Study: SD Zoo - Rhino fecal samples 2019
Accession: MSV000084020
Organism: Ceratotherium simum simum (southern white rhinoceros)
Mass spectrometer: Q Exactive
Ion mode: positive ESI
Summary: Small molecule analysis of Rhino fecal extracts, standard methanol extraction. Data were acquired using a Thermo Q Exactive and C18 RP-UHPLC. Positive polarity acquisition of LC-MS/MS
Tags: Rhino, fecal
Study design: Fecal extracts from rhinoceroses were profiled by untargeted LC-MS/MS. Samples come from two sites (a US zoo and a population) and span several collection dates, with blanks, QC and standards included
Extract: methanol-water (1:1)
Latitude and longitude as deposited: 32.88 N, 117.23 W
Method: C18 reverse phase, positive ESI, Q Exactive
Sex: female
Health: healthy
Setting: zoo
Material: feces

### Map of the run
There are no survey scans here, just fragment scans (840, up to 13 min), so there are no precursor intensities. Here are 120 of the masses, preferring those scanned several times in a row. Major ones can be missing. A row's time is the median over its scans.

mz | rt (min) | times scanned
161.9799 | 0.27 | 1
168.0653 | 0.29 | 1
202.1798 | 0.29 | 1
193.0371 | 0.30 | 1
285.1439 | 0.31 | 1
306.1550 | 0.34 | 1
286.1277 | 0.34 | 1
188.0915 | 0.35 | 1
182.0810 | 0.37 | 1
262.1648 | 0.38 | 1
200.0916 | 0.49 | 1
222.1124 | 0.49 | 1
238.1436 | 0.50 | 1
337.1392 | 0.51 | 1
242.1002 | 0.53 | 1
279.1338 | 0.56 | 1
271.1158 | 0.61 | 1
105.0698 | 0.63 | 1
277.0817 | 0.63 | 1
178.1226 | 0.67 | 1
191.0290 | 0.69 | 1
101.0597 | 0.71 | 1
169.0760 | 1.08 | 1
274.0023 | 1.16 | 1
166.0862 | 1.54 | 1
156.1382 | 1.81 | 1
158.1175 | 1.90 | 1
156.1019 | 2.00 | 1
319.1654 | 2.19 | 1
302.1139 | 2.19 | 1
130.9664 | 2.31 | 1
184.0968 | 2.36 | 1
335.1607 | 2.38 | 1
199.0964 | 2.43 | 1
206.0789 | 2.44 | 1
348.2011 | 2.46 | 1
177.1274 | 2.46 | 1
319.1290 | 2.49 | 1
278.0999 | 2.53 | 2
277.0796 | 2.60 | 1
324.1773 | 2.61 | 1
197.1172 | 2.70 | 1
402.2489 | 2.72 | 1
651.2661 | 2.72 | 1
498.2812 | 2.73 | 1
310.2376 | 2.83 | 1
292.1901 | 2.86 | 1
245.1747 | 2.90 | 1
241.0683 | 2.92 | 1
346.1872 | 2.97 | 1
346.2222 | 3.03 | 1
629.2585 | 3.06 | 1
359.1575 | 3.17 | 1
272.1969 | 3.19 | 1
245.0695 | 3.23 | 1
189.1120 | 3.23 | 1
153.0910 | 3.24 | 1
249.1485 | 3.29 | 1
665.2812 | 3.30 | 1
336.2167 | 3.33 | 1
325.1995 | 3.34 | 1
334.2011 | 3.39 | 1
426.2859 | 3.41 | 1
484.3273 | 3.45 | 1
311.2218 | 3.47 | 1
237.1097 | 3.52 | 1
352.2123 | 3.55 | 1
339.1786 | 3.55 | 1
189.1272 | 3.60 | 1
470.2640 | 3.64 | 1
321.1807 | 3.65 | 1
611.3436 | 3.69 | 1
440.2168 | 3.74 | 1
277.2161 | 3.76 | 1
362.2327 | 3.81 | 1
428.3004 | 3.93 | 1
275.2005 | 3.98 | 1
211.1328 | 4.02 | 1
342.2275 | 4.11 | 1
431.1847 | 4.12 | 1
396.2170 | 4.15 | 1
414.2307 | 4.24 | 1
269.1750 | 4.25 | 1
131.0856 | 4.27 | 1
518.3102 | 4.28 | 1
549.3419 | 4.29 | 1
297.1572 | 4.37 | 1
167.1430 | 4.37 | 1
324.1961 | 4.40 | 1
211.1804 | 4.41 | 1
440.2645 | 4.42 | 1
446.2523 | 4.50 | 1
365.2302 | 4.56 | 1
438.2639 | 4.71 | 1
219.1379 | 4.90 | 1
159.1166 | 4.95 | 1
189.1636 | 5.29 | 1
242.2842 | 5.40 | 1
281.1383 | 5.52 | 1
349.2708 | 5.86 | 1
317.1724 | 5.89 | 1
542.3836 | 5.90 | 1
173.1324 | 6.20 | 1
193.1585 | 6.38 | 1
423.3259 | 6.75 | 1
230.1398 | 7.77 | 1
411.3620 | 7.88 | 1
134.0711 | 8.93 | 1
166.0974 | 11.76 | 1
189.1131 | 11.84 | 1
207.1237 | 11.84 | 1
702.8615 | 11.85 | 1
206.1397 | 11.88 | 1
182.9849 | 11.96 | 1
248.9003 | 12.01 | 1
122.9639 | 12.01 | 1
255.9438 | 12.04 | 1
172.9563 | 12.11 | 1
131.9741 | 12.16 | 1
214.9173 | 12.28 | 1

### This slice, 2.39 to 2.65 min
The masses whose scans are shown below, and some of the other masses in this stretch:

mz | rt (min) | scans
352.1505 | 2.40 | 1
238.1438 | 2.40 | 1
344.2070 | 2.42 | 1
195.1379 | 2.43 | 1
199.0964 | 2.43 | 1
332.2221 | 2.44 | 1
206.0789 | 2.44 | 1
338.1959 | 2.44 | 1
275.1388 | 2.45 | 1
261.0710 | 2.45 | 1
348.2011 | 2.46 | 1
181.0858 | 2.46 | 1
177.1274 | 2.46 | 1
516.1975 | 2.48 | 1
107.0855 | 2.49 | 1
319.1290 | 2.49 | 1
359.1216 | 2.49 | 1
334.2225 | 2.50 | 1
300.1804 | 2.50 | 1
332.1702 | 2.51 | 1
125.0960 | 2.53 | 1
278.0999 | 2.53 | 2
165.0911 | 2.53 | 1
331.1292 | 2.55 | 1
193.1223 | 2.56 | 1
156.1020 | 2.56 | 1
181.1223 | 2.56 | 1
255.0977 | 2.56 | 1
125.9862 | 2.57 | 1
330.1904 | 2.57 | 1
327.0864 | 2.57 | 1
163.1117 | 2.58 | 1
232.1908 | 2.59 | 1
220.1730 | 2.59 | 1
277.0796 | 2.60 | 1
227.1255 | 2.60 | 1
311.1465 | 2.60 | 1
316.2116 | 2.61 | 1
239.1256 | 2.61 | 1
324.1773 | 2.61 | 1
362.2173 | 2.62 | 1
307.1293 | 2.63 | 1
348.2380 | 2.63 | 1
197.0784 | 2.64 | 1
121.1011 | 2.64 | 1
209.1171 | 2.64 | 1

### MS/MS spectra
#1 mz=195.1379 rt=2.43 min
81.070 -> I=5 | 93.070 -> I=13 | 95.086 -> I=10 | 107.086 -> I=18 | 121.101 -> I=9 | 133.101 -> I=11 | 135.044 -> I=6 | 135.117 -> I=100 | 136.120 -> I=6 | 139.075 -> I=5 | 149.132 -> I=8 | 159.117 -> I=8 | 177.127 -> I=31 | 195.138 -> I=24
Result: The ion is C12H19O2+.

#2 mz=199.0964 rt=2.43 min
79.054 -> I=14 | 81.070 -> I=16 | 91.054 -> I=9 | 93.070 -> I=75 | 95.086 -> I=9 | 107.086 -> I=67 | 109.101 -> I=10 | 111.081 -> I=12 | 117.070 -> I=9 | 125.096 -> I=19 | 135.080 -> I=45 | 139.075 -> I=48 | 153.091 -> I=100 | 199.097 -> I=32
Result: Assigned product ions: 153.091 C9H13O2+, 93.070 C7H9+. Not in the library, but it fragments like Hydroxyphenyllactic acid (O=C(O)C(O)Cc1ccc(O)cc1) offset by +16.0313 = +CH4. That gives C10H14O4 ([M+H]+). The scaffold is a hypothesis.

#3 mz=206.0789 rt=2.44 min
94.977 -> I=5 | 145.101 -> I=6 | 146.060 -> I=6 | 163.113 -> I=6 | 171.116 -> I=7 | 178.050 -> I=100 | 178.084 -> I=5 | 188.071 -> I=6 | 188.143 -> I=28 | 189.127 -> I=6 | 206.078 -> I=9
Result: The ion is C9H13NNaO3+. Another ion of the same compound would help confirm this.

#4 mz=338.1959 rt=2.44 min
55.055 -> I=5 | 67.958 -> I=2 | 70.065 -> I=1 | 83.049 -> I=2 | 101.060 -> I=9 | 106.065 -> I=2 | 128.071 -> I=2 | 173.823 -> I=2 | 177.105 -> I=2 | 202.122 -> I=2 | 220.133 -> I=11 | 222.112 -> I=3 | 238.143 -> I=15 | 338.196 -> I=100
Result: Fragments: 238.143 C13H20NO3+, 222.112 C12H16NO3+, 220.133 C13H18NO2+, 128.071 C6H10NO2+, 101.060 C5H9O2+, 55.055 C4H7+. The ion is C18H28NO5+.
Ranked candidates for C18H27NO5 [M+H]+: Neosarranicine, CC=C(C)C(=O)OC1CCN2CCC(COC(=O)C(=CC)CO)C12: 11%; 3,6-tigloyloxy-7-hydroxytropane, CC=C(C)C(=O)OC1CC2C(O)C(OC(=O)C(C)=CC)C(C1)N2C: 6%; something else: 83%

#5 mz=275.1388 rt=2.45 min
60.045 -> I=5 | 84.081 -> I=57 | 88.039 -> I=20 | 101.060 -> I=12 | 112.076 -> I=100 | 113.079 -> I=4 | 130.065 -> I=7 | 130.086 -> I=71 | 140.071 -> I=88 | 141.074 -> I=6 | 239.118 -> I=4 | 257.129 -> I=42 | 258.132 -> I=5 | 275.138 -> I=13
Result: Ion C15H19N2O3+, likely [M+H]+ of C15H18N2O3; structure open.
Ranked candidates for C15H18N2O3 [M+H]+: O=C(O)CCCCNCC(=O)c1c[nH]c2ccccc12 (in silico): 10%; something else: 90%

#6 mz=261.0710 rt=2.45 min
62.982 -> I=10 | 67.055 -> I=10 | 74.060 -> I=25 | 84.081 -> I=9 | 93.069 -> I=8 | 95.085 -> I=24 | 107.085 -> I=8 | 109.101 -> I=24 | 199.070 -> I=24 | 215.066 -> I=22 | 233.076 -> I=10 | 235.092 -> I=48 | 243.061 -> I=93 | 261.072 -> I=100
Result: Losses from the precursor: H2O to 243.061, CO to 233.076, CH2O2 to 215.066. By mass alone: 107.085 C8H11+, 95.085 C7H11+, 74.060 C3H8NO+, 67.055 C5H7+.

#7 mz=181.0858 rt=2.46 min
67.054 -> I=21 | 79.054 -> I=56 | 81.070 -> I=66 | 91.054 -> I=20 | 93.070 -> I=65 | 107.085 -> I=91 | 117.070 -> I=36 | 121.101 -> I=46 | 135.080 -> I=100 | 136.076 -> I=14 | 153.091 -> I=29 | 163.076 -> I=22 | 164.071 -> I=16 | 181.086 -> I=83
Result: Elutes with scan 2, and the two masses fit one molecule, C10H14O4, as [M+H]+ there and [M+H-H2O]+ here. The ion is then C10H13O3+.

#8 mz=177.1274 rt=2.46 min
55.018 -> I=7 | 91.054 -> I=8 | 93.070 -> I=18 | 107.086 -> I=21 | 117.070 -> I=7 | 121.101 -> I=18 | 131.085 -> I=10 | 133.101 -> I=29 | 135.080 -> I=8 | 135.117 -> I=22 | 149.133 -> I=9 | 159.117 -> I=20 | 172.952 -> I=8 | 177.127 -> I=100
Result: Formula only (level 4): ion C12H17O+; adduct uncertain.

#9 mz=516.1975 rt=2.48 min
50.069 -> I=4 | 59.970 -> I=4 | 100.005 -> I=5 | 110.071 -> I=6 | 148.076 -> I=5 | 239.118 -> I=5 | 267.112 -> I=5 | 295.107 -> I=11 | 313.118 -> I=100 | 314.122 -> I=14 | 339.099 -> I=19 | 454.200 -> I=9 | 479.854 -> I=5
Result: Losses from the precursor: C8H13NO5 to 313.118. By mass alone: 110.071 C5H8N3+.

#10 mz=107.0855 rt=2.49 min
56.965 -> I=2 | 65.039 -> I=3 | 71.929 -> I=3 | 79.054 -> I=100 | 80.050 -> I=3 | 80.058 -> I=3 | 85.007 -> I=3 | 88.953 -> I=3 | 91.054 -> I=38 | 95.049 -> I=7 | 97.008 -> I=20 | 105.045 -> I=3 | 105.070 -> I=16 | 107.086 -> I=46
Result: Assigned ions: 91.054 C7H7+, 79.054 C6H7+. The ion is C8H11+.
Ranked candidates for C8H12O [M+H-H2O]+: 2,5-dimethylcyclohexa-2,4-dien-1-ol, CC1=CC=C(C)C(O)C1: 7%; 1,5-dimethylcyclohexa-2,4-dien-1-ol, CC1=CC=CC(C)(O)C1: 6%; 1,4-dimethylcyclohexa-2,4-dien-1-ol, CC1=CCC(C)(O)C=C1: 5%; something else: 82%

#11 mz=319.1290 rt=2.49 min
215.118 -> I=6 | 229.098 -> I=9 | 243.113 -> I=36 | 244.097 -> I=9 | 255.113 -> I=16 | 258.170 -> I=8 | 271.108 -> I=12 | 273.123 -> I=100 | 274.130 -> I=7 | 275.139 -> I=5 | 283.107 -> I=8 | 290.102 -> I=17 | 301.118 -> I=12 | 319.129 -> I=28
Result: Assigned ions: 290.102 C15H16NO5+, 273.123 C15H17N2O3+, 243.113 C14H15N2O2+. Ion C16H19N2O5+, likely [M+H]+ of C16H18N2O5; structure open.
Ranked candidates for C16H18N2O5 [M+H]+: COc1ccc2[nH]c3c(c2c1)CCNC3(CCC(=O)O)C(=O)O: 24%; something else: 76%

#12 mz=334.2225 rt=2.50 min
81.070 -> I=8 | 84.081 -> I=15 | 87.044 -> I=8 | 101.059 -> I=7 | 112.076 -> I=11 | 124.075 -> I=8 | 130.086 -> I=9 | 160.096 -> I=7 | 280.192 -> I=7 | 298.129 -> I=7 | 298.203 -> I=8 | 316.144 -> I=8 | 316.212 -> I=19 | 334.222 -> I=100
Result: Fragment formulas: 316.212 C16H30NO5+, 130.086 C6H12NO2+, 124.075 C7H10NO+, 112.076 C6H10NO+, 87.044 C4H7O2+, 84.081 C5H10N+. Best ion formula, uncertain: C16H32NO6+.

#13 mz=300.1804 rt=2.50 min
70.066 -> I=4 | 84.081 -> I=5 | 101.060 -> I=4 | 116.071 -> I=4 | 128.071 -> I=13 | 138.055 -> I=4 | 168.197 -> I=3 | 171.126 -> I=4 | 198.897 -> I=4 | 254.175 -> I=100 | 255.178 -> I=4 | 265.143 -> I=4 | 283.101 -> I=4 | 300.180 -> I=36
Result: The ion is C15H26NO5+. Likely class: Carboxylic acids and derivatives.

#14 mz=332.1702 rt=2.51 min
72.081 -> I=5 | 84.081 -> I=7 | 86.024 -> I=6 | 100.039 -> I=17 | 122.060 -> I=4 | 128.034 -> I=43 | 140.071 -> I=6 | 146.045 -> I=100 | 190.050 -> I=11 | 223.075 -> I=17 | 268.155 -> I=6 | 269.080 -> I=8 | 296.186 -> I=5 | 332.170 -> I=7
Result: Ion C15H26NO7+, likely [M+H]+ of C15H25NO7; structure open.

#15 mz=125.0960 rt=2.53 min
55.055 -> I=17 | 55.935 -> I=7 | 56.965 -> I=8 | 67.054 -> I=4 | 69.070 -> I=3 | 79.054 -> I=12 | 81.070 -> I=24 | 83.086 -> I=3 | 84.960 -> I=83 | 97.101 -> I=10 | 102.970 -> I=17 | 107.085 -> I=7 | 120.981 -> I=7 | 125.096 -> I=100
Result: Losses from the precursor: CO to 97.101, C2H6O to 79.054. Fragment formulas: 81.070 C6H9+, 79.054 C6H7+, 55.055 C4H7+. Ion C8H13O+, likely [M+H]+ of C8H12O; structure open.

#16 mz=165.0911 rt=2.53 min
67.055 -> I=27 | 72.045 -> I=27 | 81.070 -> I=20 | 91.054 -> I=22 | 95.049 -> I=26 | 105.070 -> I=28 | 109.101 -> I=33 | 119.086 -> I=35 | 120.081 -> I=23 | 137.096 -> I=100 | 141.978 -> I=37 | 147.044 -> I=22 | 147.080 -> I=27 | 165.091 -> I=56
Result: Losses from the precursor: H2O to 147.080, CO to 137.096, CH2O2 to 119.086, C2H4O2 to 105.070. By mass alone: 137.096 C9H13O+, 119.086 C9H11+, 109.101 C8H13+, 105.070 C8H9+, 67.055 C5H7+.

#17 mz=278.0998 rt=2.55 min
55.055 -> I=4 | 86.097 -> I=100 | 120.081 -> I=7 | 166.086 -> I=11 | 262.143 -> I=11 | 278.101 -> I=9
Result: Best ion formula, uncertain: C12H17NNaO5+. Another ion of the same compound would help confirm this.

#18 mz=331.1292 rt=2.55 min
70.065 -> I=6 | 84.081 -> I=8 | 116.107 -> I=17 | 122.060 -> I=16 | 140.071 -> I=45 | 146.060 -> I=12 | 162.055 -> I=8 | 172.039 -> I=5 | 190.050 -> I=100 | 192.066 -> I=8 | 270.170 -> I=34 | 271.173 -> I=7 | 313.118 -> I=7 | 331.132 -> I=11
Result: By mass alone: 140.071 C7H10NO2+, 122.060 C7H8NO+, 116.107 C6H14NO+, 84.081 C5H10N+, 70.065 C4H8N+.

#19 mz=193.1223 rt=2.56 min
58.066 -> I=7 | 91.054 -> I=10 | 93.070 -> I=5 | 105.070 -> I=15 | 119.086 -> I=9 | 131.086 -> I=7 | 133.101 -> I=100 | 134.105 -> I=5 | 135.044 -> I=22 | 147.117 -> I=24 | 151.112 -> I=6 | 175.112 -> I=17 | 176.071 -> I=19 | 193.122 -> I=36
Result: The ion is C12H17O2+.
Ranked candidates for C12H16O2 [M+H]+: CC(=O)OC1CC2CC1C1CC=CC21: 21%; C=C(C)C1C=CC2(C)OC(=O)CC2C1: 6%; something else: 73%

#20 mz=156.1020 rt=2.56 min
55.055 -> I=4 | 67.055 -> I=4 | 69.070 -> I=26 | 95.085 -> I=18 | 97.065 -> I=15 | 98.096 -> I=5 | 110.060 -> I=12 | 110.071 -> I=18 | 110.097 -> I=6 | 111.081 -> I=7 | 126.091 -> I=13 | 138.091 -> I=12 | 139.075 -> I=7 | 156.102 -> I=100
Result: Assigned ions: 126.091 C7H12NO+, 97.065 C6H9O+, 95.085 C7H11+, 69.070 C5H9+. The ion is C8H14NO2+.

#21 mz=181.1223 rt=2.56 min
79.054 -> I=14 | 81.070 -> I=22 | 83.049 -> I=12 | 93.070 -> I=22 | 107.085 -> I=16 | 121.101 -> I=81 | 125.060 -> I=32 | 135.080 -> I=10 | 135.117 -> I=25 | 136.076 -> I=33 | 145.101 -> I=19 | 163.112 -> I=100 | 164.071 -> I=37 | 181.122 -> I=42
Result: Losses from the precursor: H2O to 163.112, CH2O2 to 135.117, C4H8 to 125.060, C2H4O2 to 121.101. Ion C11H17O2+, likely [M+H]+ of C11H16O2; structure open.

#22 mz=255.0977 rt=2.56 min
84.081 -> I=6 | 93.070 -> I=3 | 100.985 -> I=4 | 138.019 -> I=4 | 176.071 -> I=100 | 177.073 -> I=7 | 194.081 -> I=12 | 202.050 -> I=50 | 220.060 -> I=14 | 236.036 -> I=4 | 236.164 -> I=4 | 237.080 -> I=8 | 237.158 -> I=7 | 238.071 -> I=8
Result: Losses from the precursor: H2O + NH3 to 220.060. Peaks explained: 220.060 C11H10NO4+, 202.050 C11H8NO3+, 194.081 C10H12NO3+, 176.071 C10H10NO2+. Ion C11H15N2O5+, likely [M+NH4]+ of C11H11NO5; structure open.

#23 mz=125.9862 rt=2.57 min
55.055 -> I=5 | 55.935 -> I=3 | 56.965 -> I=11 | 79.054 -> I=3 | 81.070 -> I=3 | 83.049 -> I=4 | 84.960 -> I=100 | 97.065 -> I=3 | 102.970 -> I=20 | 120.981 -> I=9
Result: Likely calcium adduct ion: CaC3H4NO2+.

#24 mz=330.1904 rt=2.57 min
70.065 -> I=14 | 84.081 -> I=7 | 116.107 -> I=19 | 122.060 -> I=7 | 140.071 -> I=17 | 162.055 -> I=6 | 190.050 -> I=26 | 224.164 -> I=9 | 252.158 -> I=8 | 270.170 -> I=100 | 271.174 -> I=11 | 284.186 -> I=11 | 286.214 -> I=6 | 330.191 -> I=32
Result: Losses from the precursor: CH2O2 to 284.186, C2H4O2 to 270.170. Ion C16H28NO6+, likely [M+H]+ of C16H27NO6; structure open. This scan alone may not settle the call.

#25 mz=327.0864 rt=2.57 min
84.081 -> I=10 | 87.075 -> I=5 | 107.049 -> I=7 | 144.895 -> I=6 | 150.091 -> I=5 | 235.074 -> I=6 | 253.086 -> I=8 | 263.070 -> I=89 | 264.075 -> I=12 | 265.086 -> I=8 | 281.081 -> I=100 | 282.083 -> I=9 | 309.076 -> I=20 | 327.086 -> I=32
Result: Ion C18H15O6+, likely [M+H]+ of C18H14O6; structure open.

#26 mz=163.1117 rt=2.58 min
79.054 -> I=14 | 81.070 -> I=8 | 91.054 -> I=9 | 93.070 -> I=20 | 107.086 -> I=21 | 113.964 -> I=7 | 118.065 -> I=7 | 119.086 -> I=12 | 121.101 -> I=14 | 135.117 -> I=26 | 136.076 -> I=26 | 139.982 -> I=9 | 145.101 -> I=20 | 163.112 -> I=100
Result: Comes out with scan 21, and the two masses fit one molecule, C11H16O2, as [M+H]+ there and [M+H-H2O]+ here. From this scan alone: Losses from the precursor: H2O to 145.101, CO to 135.117, C2H2O to 121.101. By mass alone: 145.101 C11H13+, 135.117 C10H15+, 121.101 C9H13+, 107.086 C8H11+, 93.070 C7H9+.

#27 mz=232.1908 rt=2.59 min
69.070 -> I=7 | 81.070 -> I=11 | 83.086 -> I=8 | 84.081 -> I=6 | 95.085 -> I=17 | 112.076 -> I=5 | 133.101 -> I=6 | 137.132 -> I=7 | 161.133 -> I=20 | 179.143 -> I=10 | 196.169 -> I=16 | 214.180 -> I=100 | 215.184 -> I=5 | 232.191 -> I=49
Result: Ion C12H26NO3+, likely [M+H]+ of C12H25NO3; structure open.

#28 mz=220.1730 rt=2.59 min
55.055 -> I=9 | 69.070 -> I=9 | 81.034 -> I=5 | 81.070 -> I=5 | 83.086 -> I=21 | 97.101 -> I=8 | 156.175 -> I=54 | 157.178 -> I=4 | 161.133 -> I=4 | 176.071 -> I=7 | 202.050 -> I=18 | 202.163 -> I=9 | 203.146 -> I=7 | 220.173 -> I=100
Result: Ion C11H26NOS+, likely [M+H]+ of C11H25NOS; structure open.
Ranked candidates for C11H25NOS [M+H]+: C[S+]([O-])CCCCCCCCCCN (in silico): 22%; something else: 78%

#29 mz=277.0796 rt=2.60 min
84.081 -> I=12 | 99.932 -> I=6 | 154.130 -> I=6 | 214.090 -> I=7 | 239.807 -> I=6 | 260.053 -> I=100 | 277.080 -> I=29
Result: The ion is C11H14N2NaO5+. Another ion of the same compound would help confirm this.

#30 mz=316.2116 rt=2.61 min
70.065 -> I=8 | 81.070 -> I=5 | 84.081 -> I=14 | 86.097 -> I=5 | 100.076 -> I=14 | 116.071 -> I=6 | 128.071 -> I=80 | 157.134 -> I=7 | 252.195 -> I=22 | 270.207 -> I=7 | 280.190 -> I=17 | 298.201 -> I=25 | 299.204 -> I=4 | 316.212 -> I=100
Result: Fragment formulas: 298.201 C16H28NO4+, 280.190 C16H26NO3+, 252.195 C15H26NO2+, 128.071 C6H10NO2+, 100.076 C5H10NO+, 84.081 C5H10N+. Ion C16H30NO5+, likely [M+H]+ of C16H29NO5; structure open.

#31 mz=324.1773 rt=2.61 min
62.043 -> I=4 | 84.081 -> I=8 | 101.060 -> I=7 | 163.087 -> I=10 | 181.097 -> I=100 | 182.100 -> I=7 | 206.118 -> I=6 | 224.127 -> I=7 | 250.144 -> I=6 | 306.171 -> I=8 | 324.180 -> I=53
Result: Best ion formula, uncertain: C15H27NNaO5+. Another ion of the same compound would help confirm this.

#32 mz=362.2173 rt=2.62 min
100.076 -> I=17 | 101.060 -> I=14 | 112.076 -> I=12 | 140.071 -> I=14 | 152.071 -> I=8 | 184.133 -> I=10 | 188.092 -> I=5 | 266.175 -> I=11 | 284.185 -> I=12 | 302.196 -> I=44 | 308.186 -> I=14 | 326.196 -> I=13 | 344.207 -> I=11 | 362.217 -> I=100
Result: Fragment formulas: 326.196 C17H28NO5+, 308.186 C17H26NO4+, 302.196 C15H28NO5+, 140.071 C7H10NO2+, 101.060 C5H9O2+, 100.076 C5H10NO+. Ion C17H32NO7+, likely [M+H]+ of C17H31NO7; structure open.

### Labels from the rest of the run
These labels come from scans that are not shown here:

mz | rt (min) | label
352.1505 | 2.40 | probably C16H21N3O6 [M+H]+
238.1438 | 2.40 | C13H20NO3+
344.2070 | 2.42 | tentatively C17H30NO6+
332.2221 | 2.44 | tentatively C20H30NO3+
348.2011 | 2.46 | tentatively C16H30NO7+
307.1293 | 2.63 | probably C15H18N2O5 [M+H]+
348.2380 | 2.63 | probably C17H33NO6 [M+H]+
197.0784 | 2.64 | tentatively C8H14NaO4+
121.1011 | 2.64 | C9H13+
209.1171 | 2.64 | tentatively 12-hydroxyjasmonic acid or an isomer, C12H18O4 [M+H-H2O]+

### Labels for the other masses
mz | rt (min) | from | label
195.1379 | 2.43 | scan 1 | C12H19O2+
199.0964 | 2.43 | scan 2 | probably C10H14O4 [M+H]+
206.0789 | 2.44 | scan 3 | probably C9H13NNaO3+
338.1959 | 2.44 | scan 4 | C18H28NO5+
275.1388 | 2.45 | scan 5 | probably C15H18N2O3 [M+H]+
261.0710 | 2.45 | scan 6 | unlabelled
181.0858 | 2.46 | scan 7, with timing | probably [M+H-H2O]+ of the molecule that gives 199.0964 (C10H14O4)
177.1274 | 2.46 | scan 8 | C12H17O+
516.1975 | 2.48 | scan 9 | unlabelled
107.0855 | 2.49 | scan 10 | C8H11+
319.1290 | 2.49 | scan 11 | probably C16H18N2O5 [M+H]+
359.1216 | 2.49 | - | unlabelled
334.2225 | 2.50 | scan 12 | tentatively C16H32NO6+
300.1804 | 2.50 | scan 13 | C15H26NO5+
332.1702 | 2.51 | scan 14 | probably C15H25NO7 [M+H]+
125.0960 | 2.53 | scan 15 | probably C8H12O [M+H]+
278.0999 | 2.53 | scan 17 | tentatively C12H17NNaO5+
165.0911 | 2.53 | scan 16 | unlabelled
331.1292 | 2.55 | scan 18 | unlabelled
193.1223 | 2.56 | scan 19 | C12H17O2+
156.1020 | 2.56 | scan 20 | C8H14NO2+
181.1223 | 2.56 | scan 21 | probably C11H16O2 [M+H]+
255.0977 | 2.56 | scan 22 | probably C11H11NO5 [M+NH4]+
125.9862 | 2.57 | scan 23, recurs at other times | probably a calcium adduct ion (perhaps background, or a peak's tail)
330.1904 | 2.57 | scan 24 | probably C16H27NO6 [M+H]+
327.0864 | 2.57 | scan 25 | probably C18H14O6 [M+H]+
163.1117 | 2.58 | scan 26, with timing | probably [M+H-H2O]+ of the molecule that gives 181.1223 (C11H16O2)
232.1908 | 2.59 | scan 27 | probably C12H25NO3 [M+H]+
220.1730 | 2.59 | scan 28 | probably C11H25NOS [M+H]+
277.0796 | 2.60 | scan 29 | probably C11H14N2NaO5+
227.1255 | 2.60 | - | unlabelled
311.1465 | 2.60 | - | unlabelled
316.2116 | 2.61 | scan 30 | probably C16H29NO5 [M+H]+
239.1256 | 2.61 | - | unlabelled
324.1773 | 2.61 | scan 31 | tentatively C15H27NNaO5+
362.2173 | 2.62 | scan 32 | probably C17H31NO7 [M+H]+

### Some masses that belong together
- At 2.43 min, 2 masses probably come from one molecule, C10H14O4: 199.0964 [M+H]+ and 181.0858 [M+H-H2O]+.
- At 2.56 min, 2 masses probably come from one molecule, C11H16O2: 181.1223 [M+H]+ and 163.1117 [M+H-H2O]+.